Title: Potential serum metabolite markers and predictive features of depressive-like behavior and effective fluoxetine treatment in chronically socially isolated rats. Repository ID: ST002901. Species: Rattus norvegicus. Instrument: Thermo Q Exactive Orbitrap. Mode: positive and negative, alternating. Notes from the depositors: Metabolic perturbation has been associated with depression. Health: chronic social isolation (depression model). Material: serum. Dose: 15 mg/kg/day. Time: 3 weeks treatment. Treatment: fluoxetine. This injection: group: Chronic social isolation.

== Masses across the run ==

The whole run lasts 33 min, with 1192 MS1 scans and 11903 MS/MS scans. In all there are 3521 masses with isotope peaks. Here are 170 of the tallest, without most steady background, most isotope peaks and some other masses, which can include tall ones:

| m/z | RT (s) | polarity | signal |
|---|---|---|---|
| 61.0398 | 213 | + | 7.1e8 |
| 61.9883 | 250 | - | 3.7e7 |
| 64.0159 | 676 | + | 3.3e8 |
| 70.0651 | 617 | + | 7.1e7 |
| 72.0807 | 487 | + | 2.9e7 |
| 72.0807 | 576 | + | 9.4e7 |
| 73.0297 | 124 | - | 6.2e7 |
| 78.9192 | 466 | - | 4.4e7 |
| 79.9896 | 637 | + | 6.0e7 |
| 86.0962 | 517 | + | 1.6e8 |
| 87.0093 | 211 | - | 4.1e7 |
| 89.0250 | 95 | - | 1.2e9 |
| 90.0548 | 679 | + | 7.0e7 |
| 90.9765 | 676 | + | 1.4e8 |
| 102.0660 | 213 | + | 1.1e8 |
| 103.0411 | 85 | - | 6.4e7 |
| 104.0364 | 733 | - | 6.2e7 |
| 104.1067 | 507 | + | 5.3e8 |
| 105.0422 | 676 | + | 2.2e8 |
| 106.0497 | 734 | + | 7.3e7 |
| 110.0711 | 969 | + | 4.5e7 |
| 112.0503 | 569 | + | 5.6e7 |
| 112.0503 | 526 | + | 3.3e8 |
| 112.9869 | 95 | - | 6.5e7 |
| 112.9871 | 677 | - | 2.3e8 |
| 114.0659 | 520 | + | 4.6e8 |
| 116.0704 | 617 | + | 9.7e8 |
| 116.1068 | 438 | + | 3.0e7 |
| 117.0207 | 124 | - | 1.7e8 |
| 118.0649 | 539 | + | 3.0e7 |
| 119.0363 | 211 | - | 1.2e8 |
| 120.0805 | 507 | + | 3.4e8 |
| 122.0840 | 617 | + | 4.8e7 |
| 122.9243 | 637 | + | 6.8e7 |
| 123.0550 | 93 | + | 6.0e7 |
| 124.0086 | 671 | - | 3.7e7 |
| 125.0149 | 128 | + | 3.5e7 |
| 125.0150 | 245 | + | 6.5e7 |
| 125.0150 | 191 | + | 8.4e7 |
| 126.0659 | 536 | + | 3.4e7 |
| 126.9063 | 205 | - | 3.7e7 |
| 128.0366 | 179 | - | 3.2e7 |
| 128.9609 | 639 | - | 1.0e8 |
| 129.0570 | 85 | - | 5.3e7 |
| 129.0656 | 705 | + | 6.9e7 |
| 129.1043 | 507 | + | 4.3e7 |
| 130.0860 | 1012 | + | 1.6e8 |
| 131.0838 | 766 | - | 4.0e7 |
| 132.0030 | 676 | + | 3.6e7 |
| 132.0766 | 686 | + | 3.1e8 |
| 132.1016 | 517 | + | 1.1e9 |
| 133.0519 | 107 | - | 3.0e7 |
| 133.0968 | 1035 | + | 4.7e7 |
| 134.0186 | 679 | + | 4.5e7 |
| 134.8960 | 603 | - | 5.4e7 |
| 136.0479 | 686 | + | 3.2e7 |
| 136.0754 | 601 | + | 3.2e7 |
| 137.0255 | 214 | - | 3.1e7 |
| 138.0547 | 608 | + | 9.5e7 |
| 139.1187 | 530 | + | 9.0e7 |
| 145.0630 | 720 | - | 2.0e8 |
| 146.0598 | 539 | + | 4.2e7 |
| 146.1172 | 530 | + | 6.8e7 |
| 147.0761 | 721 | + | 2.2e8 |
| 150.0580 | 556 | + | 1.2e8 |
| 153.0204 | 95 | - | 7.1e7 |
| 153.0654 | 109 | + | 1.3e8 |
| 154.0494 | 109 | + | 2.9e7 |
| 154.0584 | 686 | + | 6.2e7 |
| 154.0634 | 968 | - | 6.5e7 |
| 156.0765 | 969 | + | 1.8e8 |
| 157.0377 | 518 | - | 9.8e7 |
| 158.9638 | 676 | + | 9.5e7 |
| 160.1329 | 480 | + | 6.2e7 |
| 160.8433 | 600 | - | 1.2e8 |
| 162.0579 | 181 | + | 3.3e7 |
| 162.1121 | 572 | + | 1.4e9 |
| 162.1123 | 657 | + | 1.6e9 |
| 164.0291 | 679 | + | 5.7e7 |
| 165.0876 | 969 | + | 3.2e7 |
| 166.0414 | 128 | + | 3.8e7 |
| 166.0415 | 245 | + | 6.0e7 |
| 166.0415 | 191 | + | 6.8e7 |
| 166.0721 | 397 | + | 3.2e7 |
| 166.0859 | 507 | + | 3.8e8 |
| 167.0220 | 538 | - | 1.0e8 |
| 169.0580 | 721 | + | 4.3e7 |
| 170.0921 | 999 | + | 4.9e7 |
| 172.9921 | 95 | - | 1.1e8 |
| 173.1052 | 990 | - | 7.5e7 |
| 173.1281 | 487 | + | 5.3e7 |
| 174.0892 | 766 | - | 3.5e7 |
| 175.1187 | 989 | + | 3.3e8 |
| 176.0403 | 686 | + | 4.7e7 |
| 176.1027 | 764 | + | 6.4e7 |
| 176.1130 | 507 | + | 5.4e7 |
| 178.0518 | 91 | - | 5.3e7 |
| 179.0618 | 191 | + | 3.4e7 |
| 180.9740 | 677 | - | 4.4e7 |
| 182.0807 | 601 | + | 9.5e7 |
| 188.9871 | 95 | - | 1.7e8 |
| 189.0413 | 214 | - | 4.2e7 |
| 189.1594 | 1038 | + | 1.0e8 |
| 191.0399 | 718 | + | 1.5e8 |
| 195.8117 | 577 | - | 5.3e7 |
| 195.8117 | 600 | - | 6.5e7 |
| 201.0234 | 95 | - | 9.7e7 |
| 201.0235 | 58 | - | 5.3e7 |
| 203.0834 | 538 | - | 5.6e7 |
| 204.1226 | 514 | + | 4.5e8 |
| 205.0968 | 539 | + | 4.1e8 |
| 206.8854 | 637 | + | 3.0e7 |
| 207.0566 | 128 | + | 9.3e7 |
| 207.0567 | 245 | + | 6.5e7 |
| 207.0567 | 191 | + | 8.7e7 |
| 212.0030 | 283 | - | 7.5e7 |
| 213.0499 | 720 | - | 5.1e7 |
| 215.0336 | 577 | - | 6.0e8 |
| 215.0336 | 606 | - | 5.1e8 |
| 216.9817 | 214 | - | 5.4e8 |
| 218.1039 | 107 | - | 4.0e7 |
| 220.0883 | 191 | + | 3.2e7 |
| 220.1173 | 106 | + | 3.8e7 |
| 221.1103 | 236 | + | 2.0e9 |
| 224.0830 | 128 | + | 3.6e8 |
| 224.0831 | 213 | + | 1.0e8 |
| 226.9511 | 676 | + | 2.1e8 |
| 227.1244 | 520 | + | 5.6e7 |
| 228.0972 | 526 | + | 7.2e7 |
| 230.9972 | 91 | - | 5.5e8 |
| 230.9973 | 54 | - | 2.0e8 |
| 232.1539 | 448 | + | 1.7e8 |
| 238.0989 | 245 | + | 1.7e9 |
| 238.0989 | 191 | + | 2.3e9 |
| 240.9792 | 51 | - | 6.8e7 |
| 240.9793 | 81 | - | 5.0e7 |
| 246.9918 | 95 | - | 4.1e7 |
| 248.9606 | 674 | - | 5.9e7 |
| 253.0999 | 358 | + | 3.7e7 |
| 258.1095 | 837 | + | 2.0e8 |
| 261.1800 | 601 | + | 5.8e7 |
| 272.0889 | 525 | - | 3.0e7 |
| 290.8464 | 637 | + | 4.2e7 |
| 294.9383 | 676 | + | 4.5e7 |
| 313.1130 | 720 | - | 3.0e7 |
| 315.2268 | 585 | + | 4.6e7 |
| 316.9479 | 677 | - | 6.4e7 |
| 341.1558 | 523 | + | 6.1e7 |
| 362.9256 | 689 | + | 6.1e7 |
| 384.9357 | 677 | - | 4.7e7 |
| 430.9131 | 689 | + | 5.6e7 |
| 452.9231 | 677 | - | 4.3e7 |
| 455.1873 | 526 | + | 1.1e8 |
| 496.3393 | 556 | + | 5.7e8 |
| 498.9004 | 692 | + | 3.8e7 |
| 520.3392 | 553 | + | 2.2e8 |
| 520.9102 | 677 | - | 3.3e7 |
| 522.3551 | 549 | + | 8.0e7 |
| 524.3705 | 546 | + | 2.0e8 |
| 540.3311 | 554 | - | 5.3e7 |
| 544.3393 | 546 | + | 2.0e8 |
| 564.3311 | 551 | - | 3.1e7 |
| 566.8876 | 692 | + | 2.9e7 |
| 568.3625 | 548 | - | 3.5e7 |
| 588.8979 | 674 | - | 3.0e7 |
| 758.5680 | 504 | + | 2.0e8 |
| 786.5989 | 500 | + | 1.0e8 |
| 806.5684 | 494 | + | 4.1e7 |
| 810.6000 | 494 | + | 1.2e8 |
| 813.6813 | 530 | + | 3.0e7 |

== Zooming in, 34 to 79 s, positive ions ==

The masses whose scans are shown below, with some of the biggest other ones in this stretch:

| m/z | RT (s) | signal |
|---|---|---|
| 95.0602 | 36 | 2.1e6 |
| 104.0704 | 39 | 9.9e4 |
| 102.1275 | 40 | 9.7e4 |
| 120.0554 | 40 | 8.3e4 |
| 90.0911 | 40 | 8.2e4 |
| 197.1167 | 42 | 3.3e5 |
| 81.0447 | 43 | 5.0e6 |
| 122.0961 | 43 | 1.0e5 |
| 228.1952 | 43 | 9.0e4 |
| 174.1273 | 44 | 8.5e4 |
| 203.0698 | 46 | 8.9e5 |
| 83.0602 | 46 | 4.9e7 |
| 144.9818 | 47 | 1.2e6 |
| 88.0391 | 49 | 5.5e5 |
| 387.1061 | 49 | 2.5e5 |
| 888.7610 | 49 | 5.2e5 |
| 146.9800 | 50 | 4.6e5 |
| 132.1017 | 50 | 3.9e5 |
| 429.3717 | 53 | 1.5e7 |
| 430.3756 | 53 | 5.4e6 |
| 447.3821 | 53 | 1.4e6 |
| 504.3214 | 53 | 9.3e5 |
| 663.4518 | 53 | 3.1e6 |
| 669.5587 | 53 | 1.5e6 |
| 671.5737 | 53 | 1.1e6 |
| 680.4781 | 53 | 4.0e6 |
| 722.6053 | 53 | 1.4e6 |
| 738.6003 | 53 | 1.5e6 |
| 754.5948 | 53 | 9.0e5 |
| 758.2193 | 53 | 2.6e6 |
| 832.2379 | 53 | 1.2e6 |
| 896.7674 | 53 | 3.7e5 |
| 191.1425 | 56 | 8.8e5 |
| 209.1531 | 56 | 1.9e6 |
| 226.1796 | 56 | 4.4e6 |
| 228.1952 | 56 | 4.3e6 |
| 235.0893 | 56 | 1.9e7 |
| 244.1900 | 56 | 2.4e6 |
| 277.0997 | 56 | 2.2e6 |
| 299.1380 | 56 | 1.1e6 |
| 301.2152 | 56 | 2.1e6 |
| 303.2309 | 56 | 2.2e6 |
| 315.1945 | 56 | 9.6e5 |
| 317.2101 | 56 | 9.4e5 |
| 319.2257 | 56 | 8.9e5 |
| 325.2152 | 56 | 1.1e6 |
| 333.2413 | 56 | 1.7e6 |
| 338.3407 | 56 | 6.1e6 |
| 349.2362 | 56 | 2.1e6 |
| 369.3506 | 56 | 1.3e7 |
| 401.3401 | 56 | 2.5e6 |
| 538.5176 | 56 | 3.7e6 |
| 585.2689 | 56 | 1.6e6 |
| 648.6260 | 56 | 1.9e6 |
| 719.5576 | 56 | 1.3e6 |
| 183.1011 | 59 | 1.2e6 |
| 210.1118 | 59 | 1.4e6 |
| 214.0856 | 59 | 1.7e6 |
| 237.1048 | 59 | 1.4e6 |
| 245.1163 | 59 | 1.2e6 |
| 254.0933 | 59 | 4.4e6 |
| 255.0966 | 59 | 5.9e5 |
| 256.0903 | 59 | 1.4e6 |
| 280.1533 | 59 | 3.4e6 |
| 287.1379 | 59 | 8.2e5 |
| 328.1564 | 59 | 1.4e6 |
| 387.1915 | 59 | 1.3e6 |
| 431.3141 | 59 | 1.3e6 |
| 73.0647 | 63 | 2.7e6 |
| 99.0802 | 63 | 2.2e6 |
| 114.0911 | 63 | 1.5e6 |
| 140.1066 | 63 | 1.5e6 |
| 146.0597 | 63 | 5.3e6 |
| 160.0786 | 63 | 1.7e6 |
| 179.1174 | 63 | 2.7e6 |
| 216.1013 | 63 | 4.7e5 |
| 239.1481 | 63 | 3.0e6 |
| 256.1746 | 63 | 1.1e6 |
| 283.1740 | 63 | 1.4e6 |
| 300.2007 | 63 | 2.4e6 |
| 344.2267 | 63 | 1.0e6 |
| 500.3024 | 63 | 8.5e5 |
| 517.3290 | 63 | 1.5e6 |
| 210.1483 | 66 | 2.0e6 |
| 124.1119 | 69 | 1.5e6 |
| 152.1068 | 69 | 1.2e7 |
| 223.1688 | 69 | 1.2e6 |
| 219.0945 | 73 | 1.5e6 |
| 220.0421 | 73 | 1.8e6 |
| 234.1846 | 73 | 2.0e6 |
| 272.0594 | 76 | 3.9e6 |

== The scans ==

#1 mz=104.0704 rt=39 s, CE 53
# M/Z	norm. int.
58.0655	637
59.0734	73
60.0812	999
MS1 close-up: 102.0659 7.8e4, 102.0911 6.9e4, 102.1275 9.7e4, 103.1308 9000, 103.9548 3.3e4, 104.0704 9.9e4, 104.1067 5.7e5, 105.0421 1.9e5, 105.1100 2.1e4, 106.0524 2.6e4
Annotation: C4H10NO2+; most likely C4H9NO2 as [M+H]+. No structure assigned. Confidence 0.74. The spectrum may be mixed.
Peaks: 58.0655: C3H8N+; 60.0812: C3H10N+

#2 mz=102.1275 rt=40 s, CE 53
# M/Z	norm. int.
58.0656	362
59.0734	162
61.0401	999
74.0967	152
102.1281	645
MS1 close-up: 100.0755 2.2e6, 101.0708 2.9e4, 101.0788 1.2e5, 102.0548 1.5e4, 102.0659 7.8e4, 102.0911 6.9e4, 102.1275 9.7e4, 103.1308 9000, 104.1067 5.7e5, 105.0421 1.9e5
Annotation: C6H16N+; most likely C6H15N as [M+H]+. No structure assigned. The spectrum may be mixed.

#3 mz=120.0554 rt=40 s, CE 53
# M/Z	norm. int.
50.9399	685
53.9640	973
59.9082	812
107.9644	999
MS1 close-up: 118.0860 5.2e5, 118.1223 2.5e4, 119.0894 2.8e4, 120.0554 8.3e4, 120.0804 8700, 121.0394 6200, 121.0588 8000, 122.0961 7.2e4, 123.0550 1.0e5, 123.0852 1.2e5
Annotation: Best ion formula, uncertain: C6H6N3+. Some main peaks are unassigned, so the spectrum may be mixed.

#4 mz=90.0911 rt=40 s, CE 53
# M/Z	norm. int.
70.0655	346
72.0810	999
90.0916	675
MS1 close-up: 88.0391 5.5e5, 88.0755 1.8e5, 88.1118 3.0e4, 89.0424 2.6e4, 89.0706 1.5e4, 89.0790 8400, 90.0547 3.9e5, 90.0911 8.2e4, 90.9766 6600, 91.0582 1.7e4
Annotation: Tentatively Dimethylethanolamine, CN(C)CCO or a related isomer (C4H11NO, [M+H]+). Confidence 0.52. Likely class: Organonitrogen compounds. The spectrum may be mixed.
Possible structures for C4H11NO [M+H]+ (probability): Dimethylethanolamine, CN(C)CCO 0.45; other 0.55
Peaks: 72.0810: C4H10N+; 90.0916: C4H12NO+ precursor

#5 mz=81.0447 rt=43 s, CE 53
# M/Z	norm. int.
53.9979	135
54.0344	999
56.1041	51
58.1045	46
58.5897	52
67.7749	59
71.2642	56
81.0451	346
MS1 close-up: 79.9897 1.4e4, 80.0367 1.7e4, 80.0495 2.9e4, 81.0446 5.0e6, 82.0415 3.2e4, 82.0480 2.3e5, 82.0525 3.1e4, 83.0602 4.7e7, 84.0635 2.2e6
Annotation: C4H5N2+; most likely C4H4N2 as [M+H]+. No structure assigned. Confidence 0.88.
Possible structures for C4H4N2 [M+H]+ (probability): Pyrimidine, c1cncnc1 0.29; Pyridazine, c1ccnnc1 0.07; Pyrazine, c1cnccn1 0.07; other 0.57
Peaks: 54.0344: C3H4N+; 81.0451: C4H5N2+ precursor

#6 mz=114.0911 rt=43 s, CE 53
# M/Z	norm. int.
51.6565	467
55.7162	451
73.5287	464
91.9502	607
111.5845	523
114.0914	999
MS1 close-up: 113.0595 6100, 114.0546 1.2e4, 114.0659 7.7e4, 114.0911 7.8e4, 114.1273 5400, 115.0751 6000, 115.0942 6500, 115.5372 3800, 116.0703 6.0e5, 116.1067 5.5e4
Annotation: Composition C6H12NO+; not identified further. A better scan would help confirm this. Some main peaks are unassigned, so the spectrum may be mixed. The spectrum may be mixed.

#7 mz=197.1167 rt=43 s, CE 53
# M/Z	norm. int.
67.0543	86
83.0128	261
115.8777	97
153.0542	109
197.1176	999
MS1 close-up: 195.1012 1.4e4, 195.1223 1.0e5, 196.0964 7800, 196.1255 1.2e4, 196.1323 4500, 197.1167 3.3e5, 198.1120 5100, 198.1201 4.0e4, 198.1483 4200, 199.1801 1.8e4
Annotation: Best ion formula, uncertain: C11H17O3+. Confidence 0.89.
Possible structures for C11H16O3 [M+H]+ (probability): 2-methoxy-3,5-dimethyl-6-propan-2-ylpyran-4-one, COc1oc(C(C)C)c(C)c(=O)c1C 0.27; Versicolone B, CCC(C)c1oc(CO)cc(=O)c1C 0.05; 5-butyl-4-methoxy-6-methyl-2H-pyran-2-one, CCCCc1c(OC)cc(=O)oc1C 0.05; other 0.63
Peaks: 67.0543: C5H7+; 83.0128: C4H3O2+; 153.0542: C8H9O3+; 197.1176: C11H17O3+ precursor

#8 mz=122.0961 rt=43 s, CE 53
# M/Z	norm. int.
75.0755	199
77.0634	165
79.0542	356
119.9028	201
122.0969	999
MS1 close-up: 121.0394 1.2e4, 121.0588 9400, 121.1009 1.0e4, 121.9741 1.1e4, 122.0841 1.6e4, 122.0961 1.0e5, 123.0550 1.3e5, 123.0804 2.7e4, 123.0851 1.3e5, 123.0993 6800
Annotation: Composition C8H12N+; not identified further.

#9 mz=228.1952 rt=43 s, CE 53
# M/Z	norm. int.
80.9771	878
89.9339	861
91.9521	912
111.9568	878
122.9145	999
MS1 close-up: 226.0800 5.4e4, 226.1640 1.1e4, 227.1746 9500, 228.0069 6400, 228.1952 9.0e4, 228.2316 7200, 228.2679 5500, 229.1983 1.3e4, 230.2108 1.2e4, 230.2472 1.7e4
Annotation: Composition C13H26NO2+; not identified further. Some main peaks are unassigned, so the spectrum may be mixed.

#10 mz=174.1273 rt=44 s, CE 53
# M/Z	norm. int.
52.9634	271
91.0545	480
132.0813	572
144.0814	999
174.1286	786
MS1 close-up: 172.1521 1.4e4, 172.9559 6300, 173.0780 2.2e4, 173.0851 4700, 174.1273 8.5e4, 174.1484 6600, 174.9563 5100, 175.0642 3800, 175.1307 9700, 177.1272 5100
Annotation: C12H16N+; most likely C12H15N as [M+H]+. No structure assigned. Confidence 0.77.
Possible structures for C12H15N [M+H]+ (probability): 2,2,4-Trimethyl-1,2-dihydroquinoline, CC1=CC(C)(C)Nc2ccccc21 0.34; other 0.66
Peaks: 91.0545: C7H7+; 132.0813: C9H10N+; 144.0814: C10H10N+; 174.1286: C12H16N+ precursor

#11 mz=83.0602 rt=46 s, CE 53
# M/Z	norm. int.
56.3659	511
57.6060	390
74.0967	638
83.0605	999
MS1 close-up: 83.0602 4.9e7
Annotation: Composition C4H7N2+; not identified further. A better scan would help confirm this. Some main peaks are unassigned, so the spectrum may be mixed.

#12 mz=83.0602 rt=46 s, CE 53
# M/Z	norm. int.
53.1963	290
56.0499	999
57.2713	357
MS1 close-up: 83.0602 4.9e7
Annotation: C4H7N2+; most likely C4H6N2 as [M+H]+. No structure assigned. A better scan would help confirm this. Confidence 0.71.
Possible structures for C4H6N2 [M+H]+ (probability): Fomepizole, Cc1cn[nH]c1 0.35; 1-Methylimidazole, Cn1ccnc1 0.11; 4-methylimidazole, Cc1cnc[nH]1 0.05; other 0.49
Peaks: 56.0499: C3H6N+

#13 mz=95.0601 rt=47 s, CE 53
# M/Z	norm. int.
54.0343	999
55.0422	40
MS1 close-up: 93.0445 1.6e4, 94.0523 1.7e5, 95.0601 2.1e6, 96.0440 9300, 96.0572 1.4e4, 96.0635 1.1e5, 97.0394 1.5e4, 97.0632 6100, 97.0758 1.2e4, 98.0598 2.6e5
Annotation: Composition C5H7N2+; not identified further. Confidence 1.00.
Peaks: 54.0343: C3H4N+

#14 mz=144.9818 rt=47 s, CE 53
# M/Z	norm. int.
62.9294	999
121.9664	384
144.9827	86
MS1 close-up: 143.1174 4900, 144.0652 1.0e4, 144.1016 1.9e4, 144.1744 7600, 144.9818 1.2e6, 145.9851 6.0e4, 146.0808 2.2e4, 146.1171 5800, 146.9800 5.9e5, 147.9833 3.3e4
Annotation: Likely inorganic or metal-containing ion. Confidence 0.80.

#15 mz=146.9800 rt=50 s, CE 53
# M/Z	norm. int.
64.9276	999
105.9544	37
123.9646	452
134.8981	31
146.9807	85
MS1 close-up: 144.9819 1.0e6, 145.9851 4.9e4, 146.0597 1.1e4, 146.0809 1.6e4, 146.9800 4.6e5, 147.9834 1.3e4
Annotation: Likely inorganic or metal-containing ion. Confidence 0.80.

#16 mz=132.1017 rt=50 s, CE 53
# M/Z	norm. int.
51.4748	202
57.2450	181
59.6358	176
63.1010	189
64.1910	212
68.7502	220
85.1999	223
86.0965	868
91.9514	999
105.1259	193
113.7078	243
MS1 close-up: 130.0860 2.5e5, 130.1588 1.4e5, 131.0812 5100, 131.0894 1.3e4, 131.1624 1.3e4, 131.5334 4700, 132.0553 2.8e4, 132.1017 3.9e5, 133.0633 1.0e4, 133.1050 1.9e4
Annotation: C6H14NO2+; most likely C6H13NO2 as [M+H]+. No structure assigned. Some main peaks are unassigned, so the spectrum may be mixed.

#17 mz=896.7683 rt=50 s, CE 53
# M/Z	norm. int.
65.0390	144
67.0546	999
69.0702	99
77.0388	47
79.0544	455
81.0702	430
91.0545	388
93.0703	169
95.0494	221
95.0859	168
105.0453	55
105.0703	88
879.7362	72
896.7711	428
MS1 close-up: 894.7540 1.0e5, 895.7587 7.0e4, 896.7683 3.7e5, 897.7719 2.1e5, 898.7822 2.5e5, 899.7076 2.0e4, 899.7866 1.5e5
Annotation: C57H102NO6+; most likely C57H98O6 as [M+NH4]+. No structure assigned. Confidence 0.96. Likely class: Glycerolipids.
Peaks: 65.0390: C5H5+; 67.0546: C5H7+; 69.0702: C5H9+; 77.0388: C6H5+; 79.0544: C6H7+; 81.0702: C6H9+; 91.0545: C7H7+; 93.0703: C7H9+; 95.0494: C6H7O+; 95.0859: C7H11+; 105.0703: C8H9+; 896.7711: C57H102NO6+ precursor

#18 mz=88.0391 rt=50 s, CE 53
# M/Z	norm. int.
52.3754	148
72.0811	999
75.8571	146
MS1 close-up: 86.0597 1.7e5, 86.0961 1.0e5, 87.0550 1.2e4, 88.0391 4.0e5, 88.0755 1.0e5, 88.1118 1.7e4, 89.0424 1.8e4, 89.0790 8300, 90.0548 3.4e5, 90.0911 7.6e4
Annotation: Best ion formula, uncertain: C3H6NO2+. A better scan would help confirm this. Some main peaks are unassigned, so the spectrum may be mixed.

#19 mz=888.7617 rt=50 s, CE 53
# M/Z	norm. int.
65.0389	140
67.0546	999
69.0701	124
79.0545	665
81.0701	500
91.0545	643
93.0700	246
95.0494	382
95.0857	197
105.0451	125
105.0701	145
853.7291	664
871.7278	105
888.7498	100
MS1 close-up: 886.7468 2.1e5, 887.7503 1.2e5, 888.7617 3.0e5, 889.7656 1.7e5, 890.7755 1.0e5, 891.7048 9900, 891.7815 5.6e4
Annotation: Precursor loses H2O + NH3 to 853.7291.

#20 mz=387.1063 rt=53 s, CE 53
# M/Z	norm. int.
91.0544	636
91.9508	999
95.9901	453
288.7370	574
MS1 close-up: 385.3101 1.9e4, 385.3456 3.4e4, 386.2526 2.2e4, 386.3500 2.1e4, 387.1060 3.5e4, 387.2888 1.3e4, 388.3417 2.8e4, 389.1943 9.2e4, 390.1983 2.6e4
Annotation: Best ion formula, uncertain: C20H19O8+. A better scan would help confirm this. Some main peaks are unassigned, so the spectrum may be mixed.

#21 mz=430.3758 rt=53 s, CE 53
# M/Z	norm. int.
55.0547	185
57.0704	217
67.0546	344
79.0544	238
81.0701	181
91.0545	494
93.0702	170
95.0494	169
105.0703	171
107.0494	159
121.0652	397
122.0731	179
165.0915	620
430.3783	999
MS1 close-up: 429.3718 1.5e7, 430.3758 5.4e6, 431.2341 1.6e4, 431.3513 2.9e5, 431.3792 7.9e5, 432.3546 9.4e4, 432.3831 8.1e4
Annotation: Composition C29H49O2+; not identified further. What was isolated is the M+1 isotope of that ion. Confidence 0.95.

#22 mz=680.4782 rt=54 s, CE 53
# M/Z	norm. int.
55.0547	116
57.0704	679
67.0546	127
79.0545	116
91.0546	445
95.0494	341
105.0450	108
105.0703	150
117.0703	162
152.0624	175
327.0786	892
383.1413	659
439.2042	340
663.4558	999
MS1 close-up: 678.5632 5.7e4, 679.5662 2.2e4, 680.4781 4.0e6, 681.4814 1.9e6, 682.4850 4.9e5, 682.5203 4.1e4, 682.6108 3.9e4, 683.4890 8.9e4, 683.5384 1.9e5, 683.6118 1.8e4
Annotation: Likely Tris(2,4-di-tert-butylphenyl)phosphate, CC(C)(C)c1ccc(OP(=O)(Oc2ccc(C(C)(C)C)cc2C(C)(C)C)Oc2ccc(C(C)(C)C)cc2C(C)(C)C)c(C(C)(C)C)c1 or a close isomer (C42H63O4P, [M+NH4]+). Confidence 0.71. Likely class: Organic phosphoric acids and derivatives.
Possible structures for C42H63O4P [M+NH4]+ (probability): Tris(2,4-di-tert-butylphenyl)phosphate, CC(C)(C)c1ccc(OP(=O)(Oc2ccc(C(C)(C)C)cc2C(C)(C)C)Oc2ccc(C(C)(C)C)cc2C(C)(C)C)c(C(C)(C)C)c1 0.34; tris(3,5-ditert-butylphenyl) phosphate, CC(C)(C)c1cc(OP(=O)(Oc2cc(C(C)(C)C)cc(C(C)(C)C)c2)Oc2cc(C(C)(C)C)cc(C(C)(C)C)c2)cc(C(C)(C)C)c1 0.06; tris[4-(2,4,4-trimethylpentan-2-yl)phenyl] phosphate, CC(C)(C)CC(C)(C)c1ccc(OP(=O)(Oc2ccc(C(C)(C)CC(C)(C)C)cc2)Oc2ccc(C(C)(C)CC(C)(C)C)cc2)cc1 0.05; tris(3,4-ditert-butylphenyl) phosphate, CC(C)(C)c1ccc(OP(=O)(Oc2ccc(C(C)(C)C)c(C(C)(C)C)c2)Oc2ccc(C(C)(C)C)c(C(C)(C)C)c2)cc1C(C)(C)C 0.03; other 0.52
Peaks: 55.0547: C4H7+; 57.0704: C4H9+; 67.0546: C5H7+; 79.0545: C6H7+; 91.0546: C7H7+; 95.0494: C6H7O+; 105.0703: C8H9+; 117.0703: C9H9+; 327.0786: C18H16O4P+; 383.1413: C22H24O4P+; 439.2042: C26H32O4P+; 663.4558: C42H64O4P+

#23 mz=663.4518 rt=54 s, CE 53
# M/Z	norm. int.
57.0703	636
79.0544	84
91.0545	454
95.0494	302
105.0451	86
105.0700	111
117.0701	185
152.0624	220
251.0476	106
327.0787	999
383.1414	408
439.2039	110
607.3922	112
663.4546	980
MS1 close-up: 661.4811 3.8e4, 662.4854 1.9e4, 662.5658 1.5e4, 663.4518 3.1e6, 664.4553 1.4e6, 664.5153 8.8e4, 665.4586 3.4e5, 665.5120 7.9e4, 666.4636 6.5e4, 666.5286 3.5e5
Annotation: Comes out with scan 22, and together they fit one molecule, C42H63O4P, as [M+NH4]+ there and [M+H]+ here. The ion is then C42H64O4P+.
Possible structures for C42H63O4P [M+H]+ (probability): Tris(2,4-di-tert-butylphenyl)phosphate, CC(C)(C)c1ccc(OP(=O)(Oc2ccc(C(C)(C)C)cc2C(C)(C)C)Oc2ccc(C(C)(C)C)cc2C(C)(C)C)c(C(C)(C)C)c1 0.24; tris(3,4-ditert-butylphenyl) phosphate, CC(C)(C)c1ccc(OP(=O)(Oc2ccc(C(C)(C)C)c(C(C)(C)C)c2)Oc2ccc(C(C)(C)C)c(C(C)(C)C)c2)cc1C(C)(C)C 0.04; tris[4-(2,4,4-trimethylpentan-2-yl)phenyl] phosphate, CC(C)(C)CC(C)(C)c1ccc(OP(=O)(Oc2ccc(C(C)(C)CC(C)(C)C)cc2)Oc2ccc(C(C)(C)CC(C)(C)C)cc2)cc1 0.04; tris[2-(2,4,4-trimethylpentan-2-yl)phenyl] phosphate, CC(C)(C)CC(C)(C)c1ccccc1OP(=O)(Oc1ccccc1C(C)(C)CC(C)(C)C)Oc1ccccc1C(C)(C)CC(C)(C)C 0.03; other 0.65
Peaks: 57.0703: C4H9+; 79.0544: C6H7+; 91.0545: C7H7+; 95.0494: C6H7O+; 105.0700: C8H9+; 117.0701: C9H9+; 152.0624: C12H8+•; 251.0476: C12H12O4P+; 327.0787: C18H16O4P+; 383.1414: C22H24O4P+; 439.2039: C26H32O4P+; 607.3922: C38H56O4P+; 663.4546: C42H64O4P+ precursor

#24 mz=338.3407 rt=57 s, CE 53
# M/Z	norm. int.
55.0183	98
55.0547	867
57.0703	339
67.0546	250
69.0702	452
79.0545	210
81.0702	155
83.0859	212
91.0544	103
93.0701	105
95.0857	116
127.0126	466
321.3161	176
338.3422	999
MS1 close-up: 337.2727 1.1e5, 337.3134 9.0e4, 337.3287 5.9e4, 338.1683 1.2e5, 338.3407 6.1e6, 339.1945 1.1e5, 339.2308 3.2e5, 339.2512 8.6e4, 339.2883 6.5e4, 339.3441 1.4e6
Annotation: Best ion formula, uncertain: C22H44NO+. Confidence 0.89.
Peaks: 55.0183: C3H3O+; 55.0547: C4H7+; 57.0703: C4H9+; 67.0546: C5H7+; 69.0702: C5H9+; 79.0545: C6H7+; 81.0702: C6H9+; 83.0859: C6H11+; 91.0544: C7H7+; 93.0701: C7H9+; 95.0857: C7H11+; 321.3161: C22H41O+; 338.3422: C22H44NO+ precursor

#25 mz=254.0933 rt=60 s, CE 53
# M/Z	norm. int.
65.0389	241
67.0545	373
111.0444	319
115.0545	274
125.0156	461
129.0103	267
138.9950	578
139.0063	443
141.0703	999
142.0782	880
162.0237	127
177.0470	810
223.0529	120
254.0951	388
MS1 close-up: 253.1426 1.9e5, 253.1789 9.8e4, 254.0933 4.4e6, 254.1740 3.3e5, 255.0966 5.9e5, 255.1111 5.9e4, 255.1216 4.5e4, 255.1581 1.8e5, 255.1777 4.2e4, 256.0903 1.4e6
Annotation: Best ion formula, uncertain: C13H17ClNO2+. Confidence 0.74.
Peaks: 65.0389: C5H5+; 67.0545: C5H7+; 111.0444: C6H7O2+; 115.0545: C9H7+; 125.0156: C7H6Cl+; 129.0103: C6H6ClO+; 138.9950: C7H4ClO+; 141.0703: C11H9+; 142.0782: C11H10+•; 162.0237: C10H7Cl+•; 177.0470: C11H10Cl+; 223.0529: C12H12ClO2+; 254.0951: C13H17ClNO2+ precursor

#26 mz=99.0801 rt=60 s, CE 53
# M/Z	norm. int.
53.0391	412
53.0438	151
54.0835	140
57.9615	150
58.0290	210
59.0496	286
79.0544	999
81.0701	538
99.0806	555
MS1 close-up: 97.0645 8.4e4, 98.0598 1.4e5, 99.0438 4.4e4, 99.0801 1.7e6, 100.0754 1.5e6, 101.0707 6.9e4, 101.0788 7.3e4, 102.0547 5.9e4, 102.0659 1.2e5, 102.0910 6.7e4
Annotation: Composition C6H11O+; not identified further.

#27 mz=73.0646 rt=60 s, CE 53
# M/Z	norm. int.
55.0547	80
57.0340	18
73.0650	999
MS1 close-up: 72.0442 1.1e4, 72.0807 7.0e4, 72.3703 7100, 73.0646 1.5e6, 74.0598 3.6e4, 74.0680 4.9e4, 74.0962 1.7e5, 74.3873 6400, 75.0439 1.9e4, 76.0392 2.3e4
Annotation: C4H9O+; most likely C4H8O as [M+H]+. No structure assigned. Confidence 0.96. Likely class: Organooxygen compounds.
Possible structures for C4H8O [M+H]+ (probability): Butanone, CCC(C)=O 0.43; 2-methylpropanal, CC(C)C=O 0.18; Butanal, CCCC=O 0.06; other 0.33
Peaks: 55.0547: C4H7+; 57.0340: C3H5O+; 73.0650: C4H9O+ precursor

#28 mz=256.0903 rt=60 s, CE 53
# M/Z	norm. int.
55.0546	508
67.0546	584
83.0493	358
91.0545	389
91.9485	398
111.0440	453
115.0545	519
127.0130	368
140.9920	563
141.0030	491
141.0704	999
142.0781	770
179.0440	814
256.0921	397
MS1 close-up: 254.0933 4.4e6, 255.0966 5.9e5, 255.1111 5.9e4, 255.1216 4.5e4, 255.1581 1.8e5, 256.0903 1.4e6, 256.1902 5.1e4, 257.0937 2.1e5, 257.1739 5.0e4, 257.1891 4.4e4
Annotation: Best ion formula, uncertain: C13H17ClNO2+. What was isolated is the M+2 isotope of that ion. Confidence 0.67.

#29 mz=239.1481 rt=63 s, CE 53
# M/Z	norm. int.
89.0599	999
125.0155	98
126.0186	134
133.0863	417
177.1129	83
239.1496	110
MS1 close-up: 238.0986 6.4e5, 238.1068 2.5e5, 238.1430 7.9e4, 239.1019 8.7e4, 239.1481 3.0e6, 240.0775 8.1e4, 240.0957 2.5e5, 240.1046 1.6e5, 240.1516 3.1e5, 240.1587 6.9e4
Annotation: Tentatively pentaethylene glycol, OCCOCCOCCOCCOCCO (C10H22O6, [M+H]+). Confidence 0.66.
Possible structures for C10H22O6 [M+H]+ (probability): pentaethylene glycol, OCCOCCOCCOCCOCCO 0.66; other 0.34
Peaks: 89.0599: C4H9O2+; 133.0863: C6H13O3+; 177.1129: C8H17O4+; 239.1496: C10H23O6+ precursor

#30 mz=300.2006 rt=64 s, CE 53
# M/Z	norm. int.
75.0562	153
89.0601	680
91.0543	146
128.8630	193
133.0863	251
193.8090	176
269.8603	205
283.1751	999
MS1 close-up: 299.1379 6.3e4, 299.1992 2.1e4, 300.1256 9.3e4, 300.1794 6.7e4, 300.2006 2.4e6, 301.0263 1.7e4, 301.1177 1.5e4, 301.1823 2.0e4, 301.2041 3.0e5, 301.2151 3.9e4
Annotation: Tentatively Hexaethylene glycol, OCCOCCOCCOCCOCCOCCO (C12H26O7, [M+NH4]+). Confidence 0.56.
Possible structures for C12H26O7 [M+NH4]+ (probability): Hexaethylene glycol, OCCOCCOCCOCCOCCOCCO 0.56; other 0.44
Peaks: 89.0601: C4H9O2+; 91.0543: C7H7+; 133.0863: C6H13O3+; 283.1751: C12H27O7+

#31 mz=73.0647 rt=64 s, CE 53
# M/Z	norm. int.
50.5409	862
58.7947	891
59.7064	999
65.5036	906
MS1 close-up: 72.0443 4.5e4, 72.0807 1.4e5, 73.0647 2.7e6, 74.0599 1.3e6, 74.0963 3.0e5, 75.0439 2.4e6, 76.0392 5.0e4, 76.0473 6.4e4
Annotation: Composition C4H9O+; not identified further. A better scan would help confirm this. Some main peaks are unassigned, so the spectrum may be mixed.

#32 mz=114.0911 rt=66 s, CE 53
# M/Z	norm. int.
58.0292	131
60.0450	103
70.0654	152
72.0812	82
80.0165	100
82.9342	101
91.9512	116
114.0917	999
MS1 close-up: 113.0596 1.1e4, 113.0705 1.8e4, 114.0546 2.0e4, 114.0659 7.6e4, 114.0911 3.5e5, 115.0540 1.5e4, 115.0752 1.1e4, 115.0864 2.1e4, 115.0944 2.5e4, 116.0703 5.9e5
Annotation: C6H12NO+; most likely C6H11NO as [M+H]+. No structure assigned. Confidence 0.70.
Possible structures for C6H11NO [M+H]+ (probability): 2,4,5-trimethyl-2,5-dihydro-1,3-oxazole, CC1=NC(C)OC1C 0.28; 2,3-dimethyl-3,4-dihydro-2H-1,4-oxazine, CC1NC=COC1C 0.05; N-(2-ethenoxyethyl)ethanimine, C=COCCN=CC 0.04; other 0.63
Peaks: 58.0292: C2H4NO+; 60.0450: C2H6NO+; 70.0654: C4H8N+; 72.0812: C4H10N+; 114.0917: C6H12NO+ precursor

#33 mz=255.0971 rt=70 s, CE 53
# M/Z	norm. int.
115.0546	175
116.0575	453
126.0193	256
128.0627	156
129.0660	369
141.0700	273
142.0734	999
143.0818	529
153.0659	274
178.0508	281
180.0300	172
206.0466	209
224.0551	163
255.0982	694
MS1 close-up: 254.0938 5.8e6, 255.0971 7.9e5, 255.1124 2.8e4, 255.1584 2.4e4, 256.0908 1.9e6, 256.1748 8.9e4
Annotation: Best ion formula, uncertain: C13H17ClNO2+. What was isolated is the M+1 isotope of that ion.

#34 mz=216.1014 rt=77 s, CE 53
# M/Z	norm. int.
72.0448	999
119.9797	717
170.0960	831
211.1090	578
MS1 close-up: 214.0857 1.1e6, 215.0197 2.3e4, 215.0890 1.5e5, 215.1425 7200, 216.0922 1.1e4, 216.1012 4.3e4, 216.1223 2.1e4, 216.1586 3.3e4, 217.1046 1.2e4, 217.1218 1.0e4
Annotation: Best ion formula, uncertain: C13H14NO2+. Confidence 0.81. The spectrum may be mixed.
Possible structures for C13H13NO2 [M+H]+ (probability): naphthalen-2-yl N,N-dimethylcarbamate, CN(C)C(=O)Oc1ccc2ccccc2c1 0.12; other 0.88
Peaks: 72.0448: C3H6NO+; 170.0960: C12H12N+

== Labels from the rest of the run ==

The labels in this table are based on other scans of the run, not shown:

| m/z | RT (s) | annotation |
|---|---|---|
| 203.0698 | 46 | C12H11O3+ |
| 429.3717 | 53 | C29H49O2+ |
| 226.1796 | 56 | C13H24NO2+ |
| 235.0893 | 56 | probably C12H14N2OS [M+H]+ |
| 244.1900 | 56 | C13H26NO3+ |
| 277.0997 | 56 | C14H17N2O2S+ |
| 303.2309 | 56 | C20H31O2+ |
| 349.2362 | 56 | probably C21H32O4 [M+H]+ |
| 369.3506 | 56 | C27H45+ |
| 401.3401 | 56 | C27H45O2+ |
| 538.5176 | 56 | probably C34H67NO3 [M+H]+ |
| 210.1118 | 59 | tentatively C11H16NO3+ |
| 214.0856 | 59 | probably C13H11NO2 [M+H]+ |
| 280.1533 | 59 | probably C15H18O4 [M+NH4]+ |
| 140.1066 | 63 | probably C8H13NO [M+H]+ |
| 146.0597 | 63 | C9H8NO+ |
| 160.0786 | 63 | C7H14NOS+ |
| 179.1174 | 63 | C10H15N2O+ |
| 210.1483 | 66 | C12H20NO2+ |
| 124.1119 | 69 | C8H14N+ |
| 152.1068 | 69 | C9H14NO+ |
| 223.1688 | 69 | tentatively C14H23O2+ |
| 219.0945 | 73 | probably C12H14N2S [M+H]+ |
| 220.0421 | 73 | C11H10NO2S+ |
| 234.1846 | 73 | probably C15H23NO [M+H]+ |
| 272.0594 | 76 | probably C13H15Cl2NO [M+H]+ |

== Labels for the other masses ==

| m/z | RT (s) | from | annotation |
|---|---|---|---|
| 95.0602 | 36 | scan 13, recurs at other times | C5H7N2+ (perhaps background, or a peak's tail) |
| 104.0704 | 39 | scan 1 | probably C4H9NO2 [M+H]+ (the spectrum may be mixed) |
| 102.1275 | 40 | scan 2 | probably C6H15N [M+H]+ (the spectrum may be mixed) |
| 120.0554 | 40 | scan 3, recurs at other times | tentatively C6H6N3+ (the spectrum may be mixed) (perhaps background, or a peak's tail) |
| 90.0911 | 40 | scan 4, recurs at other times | tentatively Dimethylethanolamine or an isomer, C4H11NO [M+H]+ (the spectrum may be mixed) (perhaps background, or a peak's tail) |
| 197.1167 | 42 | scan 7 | tentatively C11H17O3+ |
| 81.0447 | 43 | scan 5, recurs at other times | probably C4H4N2 [M+H]+ (perhaps background, or a peak's tail) |
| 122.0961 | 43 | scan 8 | probably C8H12N+ |
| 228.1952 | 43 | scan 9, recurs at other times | probably C13H26NO2+ (the spectrum may be mixed) (perhaps background, or a peak's tail) |
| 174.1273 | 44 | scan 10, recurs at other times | probably C12H15N [M+H]+ (perhaps background, or a peak's tail) |
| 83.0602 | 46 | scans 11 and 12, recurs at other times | probably C4H6N2 [M+H]+ (perhaps background, or a peak's tail) |
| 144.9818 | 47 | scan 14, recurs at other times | probably an inorganic or metal-containing ion (perhaps background, or a peak's tail) |
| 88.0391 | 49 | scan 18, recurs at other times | tentatively C3H6NO2+ (the spectrum may be mixed) (perhaps background, or a peak's tail) |
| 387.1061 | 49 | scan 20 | tentatively C20H19O8+ (the spectrum may be mixed) |
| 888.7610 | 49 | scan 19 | no label |
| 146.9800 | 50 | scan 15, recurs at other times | probably an inorganic or metal-containing ion (perhaps background, or a peak's tail) |
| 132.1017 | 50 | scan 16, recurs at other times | probably C6H13NO2 [M+H]+ (the spectrum may be mixed) (perhaps background, or a peak's tail) |
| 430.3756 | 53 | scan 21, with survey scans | probably an isotope peak of 429.3717 |
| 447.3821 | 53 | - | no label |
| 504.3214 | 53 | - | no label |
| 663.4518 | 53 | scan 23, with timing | probably [M+H]+ of the molecule that gives 680.4781 (likely Tris(2,4-di-tert-butylphenyl)phosphate or an isomer), usually a lab contaminant |
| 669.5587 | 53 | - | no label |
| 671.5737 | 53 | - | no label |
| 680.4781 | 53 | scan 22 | likely Tris(2,4-di-tert-butylphenyl)phosphate or an isomer, C42H63O4P [M+NH4]+, usually a lab contaminant |
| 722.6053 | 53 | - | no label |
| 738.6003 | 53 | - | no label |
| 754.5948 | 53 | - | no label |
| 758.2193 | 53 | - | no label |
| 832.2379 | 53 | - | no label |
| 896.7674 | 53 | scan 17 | probably C57H98O6 [M+NH4]+ |
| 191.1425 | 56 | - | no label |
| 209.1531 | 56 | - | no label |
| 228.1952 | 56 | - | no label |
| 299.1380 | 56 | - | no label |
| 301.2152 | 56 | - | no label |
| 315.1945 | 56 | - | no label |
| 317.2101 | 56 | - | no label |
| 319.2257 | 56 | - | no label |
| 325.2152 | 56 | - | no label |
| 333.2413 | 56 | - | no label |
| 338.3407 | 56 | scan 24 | tentatively C22H44NO+ |
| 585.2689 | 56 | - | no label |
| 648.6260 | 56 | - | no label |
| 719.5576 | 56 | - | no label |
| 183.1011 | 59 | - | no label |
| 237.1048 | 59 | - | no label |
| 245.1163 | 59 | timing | probably [M+H-H2O]+ of the molecule that gives 280.1533 (C15H18O4) |
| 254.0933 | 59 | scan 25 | tentatively C13H17ClNO2+ |
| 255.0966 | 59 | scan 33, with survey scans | probably an isotope peak of 254.0933 |
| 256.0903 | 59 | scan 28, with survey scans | probably an isotope peak of 254.0933 |
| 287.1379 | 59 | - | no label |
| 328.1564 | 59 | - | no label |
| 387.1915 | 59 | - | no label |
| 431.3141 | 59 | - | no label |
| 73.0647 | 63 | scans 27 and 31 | probably C4H8O [M+H]+ |
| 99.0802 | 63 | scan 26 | probably C6H11O+ |
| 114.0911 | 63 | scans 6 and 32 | probably C6H11NO [M+H]+ |
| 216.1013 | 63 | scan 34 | tentatively C13H14NO2+ (the spectrum may be mixed) |
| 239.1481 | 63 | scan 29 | tentatively pentaethylene glycol, C10H22O6 [M+H]+, usually a lab contaminant |
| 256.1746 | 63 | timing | probably [M+NH4]+ of the molecule that gives 239.1481 (tentatively pentaethylene glycol), usually a lab contaminant |
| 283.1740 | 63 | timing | probably [M+H]+ of the molecule that gives 300.2007 (tentatively Hexaethylene glycol), usually a lab contaminant |
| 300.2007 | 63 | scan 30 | tentatively Hexaethylene glycol, C12H26O7 [M+NH4]+, usually a lab contaminant |
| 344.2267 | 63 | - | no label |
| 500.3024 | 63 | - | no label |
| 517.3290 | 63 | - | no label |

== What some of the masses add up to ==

- At 53 s, 2 masses probably come from one molecule, likely Tris(2,4-di-tert-butylphenyl)phosphate or an isomer (C42H63O4P), usually a lab contaminant: 680.4781 [M+NH4]+ and 663.4518 [M+H]+.
- At 59 s, 2 masses probably come from one molecule, C15H18O4: 280.1533 [M+NH4]+ and 245.1163 [M+H-H2O]+.
- At 63 s, 2 masses probably come from one molecule, tentatively pentaethylene glycol (C10H22O6), usually a lab contaminant: 239.1481 [M+H]+ and 256.1746 [M+NH4]+.
- At 63 s, 2 masses probably come from one molecule, tentatively Hexaethylene glycol (C12H26O7), usually a lab contaminant: 300.2007 [M+NH4]+ and 283.1740 [M+H]+.